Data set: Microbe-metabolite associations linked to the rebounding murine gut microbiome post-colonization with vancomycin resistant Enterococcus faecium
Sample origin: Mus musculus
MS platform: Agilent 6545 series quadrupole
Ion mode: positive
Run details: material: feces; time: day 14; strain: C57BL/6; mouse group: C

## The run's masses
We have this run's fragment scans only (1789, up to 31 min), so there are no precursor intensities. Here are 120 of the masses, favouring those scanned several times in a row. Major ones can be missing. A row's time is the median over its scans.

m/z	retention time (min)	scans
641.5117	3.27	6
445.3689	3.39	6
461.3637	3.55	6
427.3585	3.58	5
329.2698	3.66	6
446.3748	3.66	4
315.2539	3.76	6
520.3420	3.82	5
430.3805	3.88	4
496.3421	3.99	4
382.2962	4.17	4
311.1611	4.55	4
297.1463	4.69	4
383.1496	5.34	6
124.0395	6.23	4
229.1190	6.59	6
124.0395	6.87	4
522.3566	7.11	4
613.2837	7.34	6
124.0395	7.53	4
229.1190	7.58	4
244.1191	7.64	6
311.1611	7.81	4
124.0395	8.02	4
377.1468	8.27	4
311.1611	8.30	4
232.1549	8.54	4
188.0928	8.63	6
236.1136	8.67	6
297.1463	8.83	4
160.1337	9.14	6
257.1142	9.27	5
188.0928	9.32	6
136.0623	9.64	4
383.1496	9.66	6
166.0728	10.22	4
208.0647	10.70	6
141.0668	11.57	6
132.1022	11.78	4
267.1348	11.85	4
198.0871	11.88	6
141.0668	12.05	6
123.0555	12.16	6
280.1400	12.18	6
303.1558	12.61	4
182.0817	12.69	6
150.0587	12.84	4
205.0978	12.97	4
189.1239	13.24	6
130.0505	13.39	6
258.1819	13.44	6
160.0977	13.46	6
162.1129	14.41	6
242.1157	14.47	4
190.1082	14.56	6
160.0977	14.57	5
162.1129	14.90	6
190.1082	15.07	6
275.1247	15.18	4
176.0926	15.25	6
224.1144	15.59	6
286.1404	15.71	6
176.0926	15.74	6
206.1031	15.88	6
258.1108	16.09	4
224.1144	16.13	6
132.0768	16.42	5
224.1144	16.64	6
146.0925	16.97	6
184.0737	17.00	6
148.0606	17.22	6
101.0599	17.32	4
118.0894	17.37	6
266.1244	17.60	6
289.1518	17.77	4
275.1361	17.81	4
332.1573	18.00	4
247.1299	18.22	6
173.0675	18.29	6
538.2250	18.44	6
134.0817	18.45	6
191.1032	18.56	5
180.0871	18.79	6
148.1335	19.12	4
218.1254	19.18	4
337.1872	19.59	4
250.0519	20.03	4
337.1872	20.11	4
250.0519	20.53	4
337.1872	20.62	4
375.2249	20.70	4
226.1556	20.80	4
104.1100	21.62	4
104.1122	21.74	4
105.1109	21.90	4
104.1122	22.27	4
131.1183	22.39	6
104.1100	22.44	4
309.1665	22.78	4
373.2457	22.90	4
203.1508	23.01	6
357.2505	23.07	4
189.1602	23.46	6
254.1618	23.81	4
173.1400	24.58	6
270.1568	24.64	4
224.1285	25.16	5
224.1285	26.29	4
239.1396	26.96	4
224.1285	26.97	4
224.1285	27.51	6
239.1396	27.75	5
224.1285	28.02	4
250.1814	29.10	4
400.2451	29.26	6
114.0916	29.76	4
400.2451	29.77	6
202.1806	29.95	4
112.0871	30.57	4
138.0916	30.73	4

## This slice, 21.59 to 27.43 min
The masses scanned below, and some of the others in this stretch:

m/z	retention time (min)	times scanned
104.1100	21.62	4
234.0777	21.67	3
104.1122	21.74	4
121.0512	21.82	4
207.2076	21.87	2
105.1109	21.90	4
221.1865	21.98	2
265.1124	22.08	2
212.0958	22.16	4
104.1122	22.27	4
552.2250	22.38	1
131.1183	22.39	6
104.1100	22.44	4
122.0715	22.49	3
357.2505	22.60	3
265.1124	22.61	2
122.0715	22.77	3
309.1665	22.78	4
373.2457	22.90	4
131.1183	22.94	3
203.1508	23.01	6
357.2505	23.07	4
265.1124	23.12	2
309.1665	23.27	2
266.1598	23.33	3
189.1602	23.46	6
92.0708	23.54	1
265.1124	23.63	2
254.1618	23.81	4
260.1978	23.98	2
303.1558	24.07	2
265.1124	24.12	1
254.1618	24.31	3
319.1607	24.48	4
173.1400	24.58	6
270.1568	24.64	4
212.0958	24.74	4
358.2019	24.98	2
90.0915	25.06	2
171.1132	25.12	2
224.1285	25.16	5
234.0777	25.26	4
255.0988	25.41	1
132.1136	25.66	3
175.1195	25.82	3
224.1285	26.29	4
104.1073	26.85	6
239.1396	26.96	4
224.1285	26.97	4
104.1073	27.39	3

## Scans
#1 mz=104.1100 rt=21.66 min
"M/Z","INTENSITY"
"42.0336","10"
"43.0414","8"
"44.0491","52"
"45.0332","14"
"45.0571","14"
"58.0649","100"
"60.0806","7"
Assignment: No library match. Formula: undetermined.

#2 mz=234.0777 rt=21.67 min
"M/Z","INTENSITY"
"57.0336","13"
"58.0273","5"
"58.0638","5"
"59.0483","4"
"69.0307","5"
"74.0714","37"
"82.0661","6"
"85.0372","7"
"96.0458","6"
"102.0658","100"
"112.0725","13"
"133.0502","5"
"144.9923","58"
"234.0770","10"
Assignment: Ion formula probably C7H17NNaO4S+.

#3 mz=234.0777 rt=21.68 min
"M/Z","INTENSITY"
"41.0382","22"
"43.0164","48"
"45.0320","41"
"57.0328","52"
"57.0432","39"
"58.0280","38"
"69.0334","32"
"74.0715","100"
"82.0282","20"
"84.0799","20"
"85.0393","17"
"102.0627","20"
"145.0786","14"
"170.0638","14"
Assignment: Tentatively C[N+](C)(CCO)CCCS(=O)(=O)[O-] (C7H17NO4S, [M+Na]+). Class: Organic sulfonic acids and derivatives. This scan alone may not settle the call.
Peaks: 84.0799: C5H10N+; 82.0282: C4H4NO+; 69.0334: C4H5O+; 58.0280: C2H4NO+; 57.0328: C3H5O+; 41.0382: C3H5+
Possible structures for C7H17NO4S [M+Na]+ (probability): C[N+](C)(CCO)CCCS(=O)(=O)[O-], p=0.62; other, p=0.38

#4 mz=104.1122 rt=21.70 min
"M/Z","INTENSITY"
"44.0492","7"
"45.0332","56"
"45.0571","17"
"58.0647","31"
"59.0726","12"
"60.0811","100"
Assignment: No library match. Formula: undetermined.

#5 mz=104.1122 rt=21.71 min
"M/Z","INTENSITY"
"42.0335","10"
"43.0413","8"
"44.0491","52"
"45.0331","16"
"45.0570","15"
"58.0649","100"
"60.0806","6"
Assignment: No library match. Formula: undetermined.

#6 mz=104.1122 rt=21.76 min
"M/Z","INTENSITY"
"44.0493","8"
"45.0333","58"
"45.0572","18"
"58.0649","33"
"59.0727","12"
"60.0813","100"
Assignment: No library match. Formula: undetermined.

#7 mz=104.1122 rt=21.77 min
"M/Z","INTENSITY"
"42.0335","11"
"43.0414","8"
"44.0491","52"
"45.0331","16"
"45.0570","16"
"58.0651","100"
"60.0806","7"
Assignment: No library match. Formula: undetermined.

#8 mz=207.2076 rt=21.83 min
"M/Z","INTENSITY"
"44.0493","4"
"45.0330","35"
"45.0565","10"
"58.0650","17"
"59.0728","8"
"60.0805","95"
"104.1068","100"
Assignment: Ion formula probably C10H27N2O2+.
Peaks: 104.1068: C5H14NO+; 60.0805: C3H10N+; 58.0650: C3H8N+; 45.0330: C2H5O+; 44.0493: C2H6N+

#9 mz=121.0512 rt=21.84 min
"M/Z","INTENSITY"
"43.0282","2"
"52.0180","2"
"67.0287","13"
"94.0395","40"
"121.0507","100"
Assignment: [M+H]+ of C5H4N4, probably Purine, c1ncc2nc[nH]c2n1.
Peaks: 121.0507: C5H5N4+ (precursor); 94.0395: C4H4N3+ (loss of HCN); 67.0287: C3H3N2+ (loss of C2H2N2); 52.0180: C3H2N+ (loss of C2H3N3)
Possible structures for C5H4N4 [M+H]+ (probability): Purine, c1ncc2nc[nH]c2n1, p=0.86; other, p=0.14

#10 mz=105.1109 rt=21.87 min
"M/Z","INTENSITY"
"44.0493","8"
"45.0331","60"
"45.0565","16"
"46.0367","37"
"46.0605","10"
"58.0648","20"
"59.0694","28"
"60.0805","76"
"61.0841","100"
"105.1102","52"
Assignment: Composition C5H14NO+; not identified further. Class: Organonitrogen compounds. The selected precursor is its M+1 isotope peak.

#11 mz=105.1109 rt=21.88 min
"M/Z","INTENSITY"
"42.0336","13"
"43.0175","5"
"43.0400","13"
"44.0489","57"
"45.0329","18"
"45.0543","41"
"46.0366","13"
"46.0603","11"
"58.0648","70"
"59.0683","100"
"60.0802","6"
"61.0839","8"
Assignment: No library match. Formula: undetermined. Neutral losses: C2H6O to 59.0683, C3H9N to 46.0366. Small ions: 60.0802 C3H10N+.

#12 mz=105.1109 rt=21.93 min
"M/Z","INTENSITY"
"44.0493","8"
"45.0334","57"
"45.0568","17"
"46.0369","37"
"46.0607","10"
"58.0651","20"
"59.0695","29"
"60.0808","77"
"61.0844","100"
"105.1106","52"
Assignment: Composition C5H14NO+; not identified further. Class: Organonitrogen compounds. The selected precursor is its M+1 isotope peak.

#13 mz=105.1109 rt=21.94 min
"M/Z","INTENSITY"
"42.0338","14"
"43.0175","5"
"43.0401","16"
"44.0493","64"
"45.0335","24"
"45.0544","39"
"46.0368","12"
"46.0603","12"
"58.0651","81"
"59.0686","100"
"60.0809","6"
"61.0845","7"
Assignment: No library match. Formula: undetermined. Neutral losses: C2H6O to 59.0686.

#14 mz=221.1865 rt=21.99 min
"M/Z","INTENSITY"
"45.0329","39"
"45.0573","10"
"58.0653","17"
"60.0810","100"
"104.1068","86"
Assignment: Ion formula probably C10H25N2O3+.
Peaks: 104.1068: C5H14NO+; 60.0810: C3H10N+; 58.0653: C3H8N+; 45.0329: C2H5O+

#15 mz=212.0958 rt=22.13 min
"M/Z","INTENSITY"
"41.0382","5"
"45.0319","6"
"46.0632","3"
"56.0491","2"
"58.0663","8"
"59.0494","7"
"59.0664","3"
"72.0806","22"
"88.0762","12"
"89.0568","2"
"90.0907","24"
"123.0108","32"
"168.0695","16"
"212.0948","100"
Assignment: Composition C7H18NO4S+; not identified further. Class: Organic sulfonic acids and derivatives.
Peaks: 212.0948: C7H18NO4S+ (precursor); 168.0695: C5H14NO3S+ (loss of C2H4O); 123.0108: C3H7O3S+ (loss of C4H11NO); 90.0907: C4H12NO+; 88.0762: C4H10NO+; 72.0806: C4H10N+; 59.0494: C3H7O+; 56.0491: C3H6N+; 41.0382: C3H5+

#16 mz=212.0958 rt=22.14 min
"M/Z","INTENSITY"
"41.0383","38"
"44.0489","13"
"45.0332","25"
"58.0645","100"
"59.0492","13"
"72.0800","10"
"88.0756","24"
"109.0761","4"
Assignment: [M]+ of C7H18NO4S, probably C[N+](C)(CCO)CCCS(=O)(=O)[O-]. Class: Organic sulfonic acids and derivatives.
Peaks: 88.0756: C4H10NO+; 72.0800: C4H10N+; 59.0492: C3H7O+; 58.0645: C3H8N+ dimethyliminium; 45.0332: C2H5O+; 44.0489: C2H6N+; 41.0383: C3H5+
Possible structures for C7H17NO4S [M]+ (probability): C[N+](C)(CCO)CCCS(=O)(=O)[O-], p=0.81; other, p=0.19

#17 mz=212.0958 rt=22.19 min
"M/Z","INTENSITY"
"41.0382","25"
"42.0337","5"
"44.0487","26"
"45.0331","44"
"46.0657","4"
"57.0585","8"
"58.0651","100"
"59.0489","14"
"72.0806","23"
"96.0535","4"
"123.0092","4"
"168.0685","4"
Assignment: [M]+ of C7H18NO4S, probably C[N+](C)(CCO)CCCS(=O)(=O)[O-].
Peaks: 168.0685: C5H14NO3S+ (loss of C2H4O); 72.0806: C4H10N+; 59.0489: C3H7O+; 58.0651: C3H8N+ dimethyliminium; 46.0657: C2H8N+; 45.0331: C2H5O+; 44.0487: C2H6N+; 42.0337: C2H4N+; 41.0382: C3H5+
Possible structures for C7H17NO4S [M]+ (probability): C[N+](C)(CCO)CCCS(=O)(=O)[O-], p=0.81; other, p=0.19

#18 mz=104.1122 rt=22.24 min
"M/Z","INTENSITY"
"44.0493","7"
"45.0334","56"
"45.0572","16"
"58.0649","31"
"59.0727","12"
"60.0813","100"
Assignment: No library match. Formula: undetermined.

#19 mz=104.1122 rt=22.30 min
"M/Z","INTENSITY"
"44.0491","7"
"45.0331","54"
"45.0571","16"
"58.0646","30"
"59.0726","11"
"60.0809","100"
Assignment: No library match. Formula: undetermined.

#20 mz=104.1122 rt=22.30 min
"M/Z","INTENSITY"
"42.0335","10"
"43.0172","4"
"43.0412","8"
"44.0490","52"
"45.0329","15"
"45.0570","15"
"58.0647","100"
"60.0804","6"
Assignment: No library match. Formula: undetermined.

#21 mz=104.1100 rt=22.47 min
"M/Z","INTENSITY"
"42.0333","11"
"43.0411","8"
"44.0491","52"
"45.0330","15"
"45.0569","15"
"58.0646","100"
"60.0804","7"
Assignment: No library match. Formula: undetermined.

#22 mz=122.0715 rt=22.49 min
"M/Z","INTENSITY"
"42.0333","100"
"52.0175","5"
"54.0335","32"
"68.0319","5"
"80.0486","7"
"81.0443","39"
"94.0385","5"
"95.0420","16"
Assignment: Composition C6H8N3+; not identified further. This scan alone may not settle the call.
Peaks: 81.0443: C4H5N2+ (loss of C2H3N); 80.0486: C5H6N+ (loss of CH2N2); 54.0335: C3H4N+ (loss of C3H4N2); 52.0175: C3H2N+ (loss of C3H6N2); 42.0333: C2H4N+ (loss of C4H4N2)

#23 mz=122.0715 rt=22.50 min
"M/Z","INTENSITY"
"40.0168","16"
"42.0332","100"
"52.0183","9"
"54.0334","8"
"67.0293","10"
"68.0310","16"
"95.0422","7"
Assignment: Ion formula probably C6H8N3+. This scan alone may not settle the call.
Peaks: 67.0293: C3H3N2+ (loss of C3H5N); 54.0334: C3H4N+ (loss of C3H4N2); 52.0183: C3H2N+ (loss of C3H6N2); 42.0332: C2H4N+ (loss of C4H4N2)

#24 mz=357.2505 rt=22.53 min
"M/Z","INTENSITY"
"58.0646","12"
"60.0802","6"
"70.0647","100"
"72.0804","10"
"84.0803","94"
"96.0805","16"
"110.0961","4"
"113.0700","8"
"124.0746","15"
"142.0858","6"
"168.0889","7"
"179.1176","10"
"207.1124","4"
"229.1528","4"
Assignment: Ion formula probably C17H33N4O4+. This spectrum alone may not be enough to confirm it.
Peaks: 179.1176: C10H15N2O+; 142.0858: C7H12NO2+; 124.0746: C7H10NO+; 113.0700: C5H9N2O+; 110.0961: C7H12N+; 96.0805: C6H10N+; 84.0803: C5H10N+; 72.0804: C4H10N+; 70.0647: C4H8N+; 60.0802: C3H10N+; 58.0646: C3H8N+

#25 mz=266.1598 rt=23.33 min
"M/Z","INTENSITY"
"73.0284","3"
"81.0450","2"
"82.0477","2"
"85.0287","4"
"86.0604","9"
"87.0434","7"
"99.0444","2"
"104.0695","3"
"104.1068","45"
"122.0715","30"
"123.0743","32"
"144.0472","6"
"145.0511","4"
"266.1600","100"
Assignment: Tentatively C[N+](C)(C)CCOC1OC(CO)C(O)C(O)C1O or a related isomer (C11H24NO6, [M]+).
Peaks: 266.1600: C11H24NO6+ (precursor); 122.0715: C8H10O+•; 104.1068: C5H14NO+; 104.0695: C4H10NO2+; 99.0444: C5H7O2+; 87.0434: C4H7O2+; 86.0604: C4H8NO+; 85.0287: C4H5O2+; 73.0284: C3H5O2+

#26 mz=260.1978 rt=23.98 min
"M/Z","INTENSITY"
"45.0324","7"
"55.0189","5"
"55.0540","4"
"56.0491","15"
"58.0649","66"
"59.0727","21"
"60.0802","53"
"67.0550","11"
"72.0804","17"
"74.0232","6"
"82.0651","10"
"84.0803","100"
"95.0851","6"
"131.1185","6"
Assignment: Composition C12H26N3O3+; not identified further. Class: Carboxylic acids and derivatives.
Peaks: 131.1185: C6H15N2O+; 95.0851: C7H11+; 84.0803: C5H10N+; 82.0651: C5H8N+; 74.0232: C2H4NO2+; 72.0804: C4H10N+; 67.0550: C5H7+; 60.0802: C3H10N+; 58.0649: C3H8N+; 56.0491: C3H6N+; 55.0540: C4H7+
Possible structures for C12H26N3O3 [M]+ (probability): CC(C(=O)NCCCCC(N)C(=O)O)[N+](C)(C)C (in silico), p=0.07; CC(C(=O)NC(CCCCN)C(=O)O)[N+](C)(C)C (in silico), p=0.07; other, p=0.86

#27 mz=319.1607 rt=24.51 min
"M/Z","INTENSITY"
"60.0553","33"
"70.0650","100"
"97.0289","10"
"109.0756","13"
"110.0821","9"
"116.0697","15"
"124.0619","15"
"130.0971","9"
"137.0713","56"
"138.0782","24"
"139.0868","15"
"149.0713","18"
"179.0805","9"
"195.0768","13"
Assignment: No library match. Formula: undetermined. Small ions: 130.0971 C5H12N3O+, 109.0756 C6H9N2+, 70.0650 C4H8N+. Often a marker: 70.0650 (proline immonium); isomers are possible.

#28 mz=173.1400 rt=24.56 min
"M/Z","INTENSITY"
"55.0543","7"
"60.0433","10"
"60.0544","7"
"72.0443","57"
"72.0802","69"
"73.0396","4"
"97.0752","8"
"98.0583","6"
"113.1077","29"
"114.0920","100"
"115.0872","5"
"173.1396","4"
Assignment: [M+H]+ of C7H16N4O, probably Acetylagmatine, CC(=O)NCCCCNC(=N)N. Class: Carboxylic acids and derivatives.
Peaks: 173.1396: C7H17N4O+ (precursor); 115.0872: C5H11N2O+ (loss of C2H6N2); 114.0920: C6H12NO+ (loss of CH5N3); 113.1077: C6H13N2+ (loss of CH4N2O); 97.0752: C5H9N2+ (loss of C2H8N2O); 73.0396: C2H5N2O+; 72.0802: C4H10N+; 72.0443: C3H6NO+; 55.0543: C4H7+
Possible structures for C7H16N4O [M+H]+ (probability): Acetylagmatine, CC(=O)NCCCCNC(=N)N, p=0.74; other, p=0.26

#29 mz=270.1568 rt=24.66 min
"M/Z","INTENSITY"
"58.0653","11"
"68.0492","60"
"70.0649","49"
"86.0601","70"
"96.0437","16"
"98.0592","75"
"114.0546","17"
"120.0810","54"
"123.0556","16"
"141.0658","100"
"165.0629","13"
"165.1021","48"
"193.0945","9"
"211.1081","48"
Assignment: C11H20N5O3+; most likely C11H19N5O3 as [M+H]+. No structure assigned. Class: Carboxylic acids and derivatives.
Peaks: 211.1081: C10H15N2O3+ (loss of CH5N3); 165.1021: C9H13N2O+; 141.0658: C6H9N2O2+; 123.0556: C6H7N2O+; 120.0810: C8H10N+; 114.0546: C5H8NO2+; 98.0592: C5H8NO+; 96.0437: C5H6NO+; 86.0601: C4H8NO+; 70.0649: C4H8N+; 68.0492: C4H6N+; 58.0653: C3H8N+

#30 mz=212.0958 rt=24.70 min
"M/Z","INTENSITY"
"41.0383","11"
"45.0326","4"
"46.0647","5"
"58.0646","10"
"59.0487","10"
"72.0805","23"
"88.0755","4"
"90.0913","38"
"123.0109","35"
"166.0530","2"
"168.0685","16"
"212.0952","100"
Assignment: Composition C7H18NO4S+; not identified further. Class: Organic sulfonic acids and derivatives.
Peaks: 212.0952: C7H18NO4S+ (precursor); 168.0685: C5H14NO3S+ (loss of C2H4O); 166.0530: C5H12NO3S+ (loss of C2H6O); 123.0109: C3H7O3S+ (loss of C4H11NO); 90.0913: C4H12NO+; 88.0755: C4H10NO+; 72.0805: C4H10N+; 59.0487: C3H7O+; 58.0646: C3H8N+; 46.0647: C2H8N+; 45.0326: C2H5O+; 41.0383: C3H5+

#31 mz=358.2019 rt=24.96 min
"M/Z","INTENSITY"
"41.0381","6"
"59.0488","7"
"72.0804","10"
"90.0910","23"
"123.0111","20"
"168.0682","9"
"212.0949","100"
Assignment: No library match. Formula: undetermined. Small ions: 90.0910 C4H12NO+, 72.0804 C4H10N+, 59.0488 C3H7O+, 41.0381 C3H5+.

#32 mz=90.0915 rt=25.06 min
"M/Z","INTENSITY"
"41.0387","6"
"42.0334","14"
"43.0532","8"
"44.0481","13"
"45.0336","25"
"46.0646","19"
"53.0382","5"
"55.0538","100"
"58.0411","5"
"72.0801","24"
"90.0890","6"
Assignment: Tentatively Dimethylethanolamine, CN(C)CCO (C4H11NO, [M+H]+).
Peaks: 72.0801: C4H10N+ (loss of H2O); 55.0538: C4H7+ (loss of H2O + NH3); 46.0646: C2H8N+ (loss of C2H4O); 45.0336: C2H5O+ (loss of C2H7N); 43.0532: C3H7+ (loss of CH5NO); 42.0334: C2H4N+; 41.0387: C3H5+
Possible structures for C4H11NO [M+H]+ (probability): Dimethylethanolamine, CN(C)CCO, p=0.56; 3-aminobutan-2-ol, CC(N)C(C)O, p=0.15; other, p=0.29

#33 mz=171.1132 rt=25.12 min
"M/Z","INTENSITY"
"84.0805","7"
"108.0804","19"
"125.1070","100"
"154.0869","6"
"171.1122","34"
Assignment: C8H15N2O2+; most likely C8H14N2O2 as [M+H]+. No structure assigned. Class: Carboxylic acids and derivatives.
Peaks: 171.1122: C8H15N2O2+ (precursor); 154.0869: C8H12NO2+ (loss of NH3); 125.1070: C7H13N2+ (loss of CH2O2); 108.0804: C7H10N+ (loss of CH5NO2); 84.0805: C5H10N+ (loss of C3H5NO2)

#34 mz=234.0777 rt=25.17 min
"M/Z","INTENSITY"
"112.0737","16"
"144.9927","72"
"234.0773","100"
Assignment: C7H17NNaO4S+; most likely C7H17NO4S as [M+Na]+. No structure assigned. Class: Organic sulfonic acids and derivatives.
Peaks: 234.0773: C7H17NNaO4S+ (precursor); 144.9927: C3H6NaO3S+ (loss of C4H11NO); 112.0737: C4H11NNaO+
Possible structures for C7H17NO4S [M+Na]+ (probability): C[N+](C)(CCO)CCCS(=O)(=O)[O-], p=0.27; other, p=0.73

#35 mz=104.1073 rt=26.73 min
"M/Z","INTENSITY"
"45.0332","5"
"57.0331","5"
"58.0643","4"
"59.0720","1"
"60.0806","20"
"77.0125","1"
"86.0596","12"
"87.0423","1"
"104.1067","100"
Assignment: Likely Choline, C[N+](C)(C)CCO or a close isomer (C5H14NO, [M]+). Class: Organonitrogen compounds.
Peaks: 104.1067: C5H14NO+ (precursor); 60.0806: C3H10N+ (loss of C2H4O); 58.0643: C3H8N+ (loss of C2H6O); 57.0331: C3H5O+; 45.0332: C2H5O+ (loss of C3H9N)
Possible structures for C5H14NO [M]+ (probability): Choline, C[N+](C)(C)CCO, p=0.44; other, p=0.56

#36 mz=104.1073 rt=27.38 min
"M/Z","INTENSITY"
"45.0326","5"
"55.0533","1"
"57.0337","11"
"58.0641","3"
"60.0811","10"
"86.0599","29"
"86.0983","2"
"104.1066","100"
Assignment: Composition C5H14NO+; not identified further.
Peaks: 104.1066: C5H14NO+ (precursor); 60.0811: C3H10N+ (loss of C2H4O); 58.0641: C3H8N+ (loss of C2H6O); 57.0337: C3H5O+; 55.0533: C4H7+; 45.0326: C2H5O+ (loss of C3H9N)

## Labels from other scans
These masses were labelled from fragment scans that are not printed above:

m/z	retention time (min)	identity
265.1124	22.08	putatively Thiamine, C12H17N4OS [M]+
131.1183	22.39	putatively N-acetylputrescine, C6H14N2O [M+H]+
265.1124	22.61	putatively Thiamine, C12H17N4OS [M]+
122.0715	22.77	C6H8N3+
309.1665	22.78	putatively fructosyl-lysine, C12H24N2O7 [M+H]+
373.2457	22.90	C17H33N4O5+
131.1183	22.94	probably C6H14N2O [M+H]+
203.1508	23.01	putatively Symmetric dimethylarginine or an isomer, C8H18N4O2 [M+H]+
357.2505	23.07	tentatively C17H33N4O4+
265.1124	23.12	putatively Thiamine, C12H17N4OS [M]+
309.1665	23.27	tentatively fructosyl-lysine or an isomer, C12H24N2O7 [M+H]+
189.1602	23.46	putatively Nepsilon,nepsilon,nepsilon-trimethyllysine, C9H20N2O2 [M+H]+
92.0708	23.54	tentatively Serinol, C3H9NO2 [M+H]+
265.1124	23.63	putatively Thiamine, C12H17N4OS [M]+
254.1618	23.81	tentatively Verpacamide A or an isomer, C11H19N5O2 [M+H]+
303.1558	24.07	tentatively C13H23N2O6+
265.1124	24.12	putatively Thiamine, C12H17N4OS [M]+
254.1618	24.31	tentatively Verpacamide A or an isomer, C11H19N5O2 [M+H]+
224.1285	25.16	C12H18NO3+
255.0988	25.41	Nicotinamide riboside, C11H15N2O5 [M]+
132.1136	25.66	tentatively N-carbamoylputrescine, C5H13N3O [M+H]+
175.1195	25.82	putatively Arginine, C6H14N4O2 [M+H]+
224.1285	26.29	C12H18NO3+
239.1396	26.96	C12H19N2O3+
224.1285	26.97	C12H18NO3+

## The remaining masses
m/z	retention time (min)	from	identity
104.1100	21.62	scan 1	unlabelled
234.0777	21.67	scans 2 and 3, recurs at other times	tentatively C[N+](C)(CCO)CCCS(=O)(=O)[O-], C7H17NO4S [M+Na]+, usually a lab contaminant (perhaps background, or a peak's tail)
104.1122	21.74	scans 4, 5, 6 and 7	unlabelled
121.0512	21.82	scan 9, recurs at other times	likely Purine, C5H4N4 [M+H]+ (perhaps background, or a peak's tail)
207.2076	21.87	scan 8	tentatively C10H27N2O2+
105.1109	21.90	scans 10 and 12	perhaps an isotope peak of C5H14NO+
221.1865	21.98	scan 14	tentatively C10H25N2O3+
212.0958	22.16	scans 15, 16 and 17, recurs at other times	likely C[N+](C)(CCO)CCCS(=O)(=O)[O-], C7H18NO4S [M]+, usually a lab contaminant (perhaps background, or a peak's tail)
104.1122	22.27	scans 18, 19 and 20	unlabelled
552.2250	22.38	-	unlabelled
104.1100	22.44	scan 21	unlabelled
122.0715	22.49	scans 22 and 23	probably C6H8N3+
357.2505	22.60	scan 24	tentatively C17H33N4O4+
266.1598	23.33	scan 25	tentatively C[N+](C)(C)CCOC1OC(CO)C(O)C(O)C1O or an isomer, C11H24NO6 [M]+
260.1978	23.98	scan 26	C12H26N3O3+
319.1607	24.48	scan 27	unlabelled
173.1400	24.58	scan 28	likely Acetylagmatine, C7H16N4O [M+H]+
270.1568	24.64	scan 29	probably C11H19N5O3 [M+H]+
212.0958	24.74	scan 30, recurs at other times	C7H18NO4S+ (perhaps background, or a peak's tail)
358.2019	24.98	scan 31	unlabelled
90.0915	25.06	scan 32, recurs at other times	tentatively Dimethylethanolamine, C4H11NO [M+H]+ (perhaps background, or a peak's tail)
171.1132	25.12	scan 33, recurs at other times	probably C8H14N2O2 [M+H]+ (perhaps background, or a peak's tail)
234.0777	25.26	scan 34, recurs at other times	probably C7H17NO4S [M+Na]+ (perhaps background, or a peak's tail)
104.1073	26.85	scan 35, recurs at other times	likely Choline or an isomer, C5H14NO [M]+ (perhaps background, or a peak's tail)
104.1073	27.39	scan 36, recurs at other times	C5H14NO+ (perhaps background, or a peak's tail)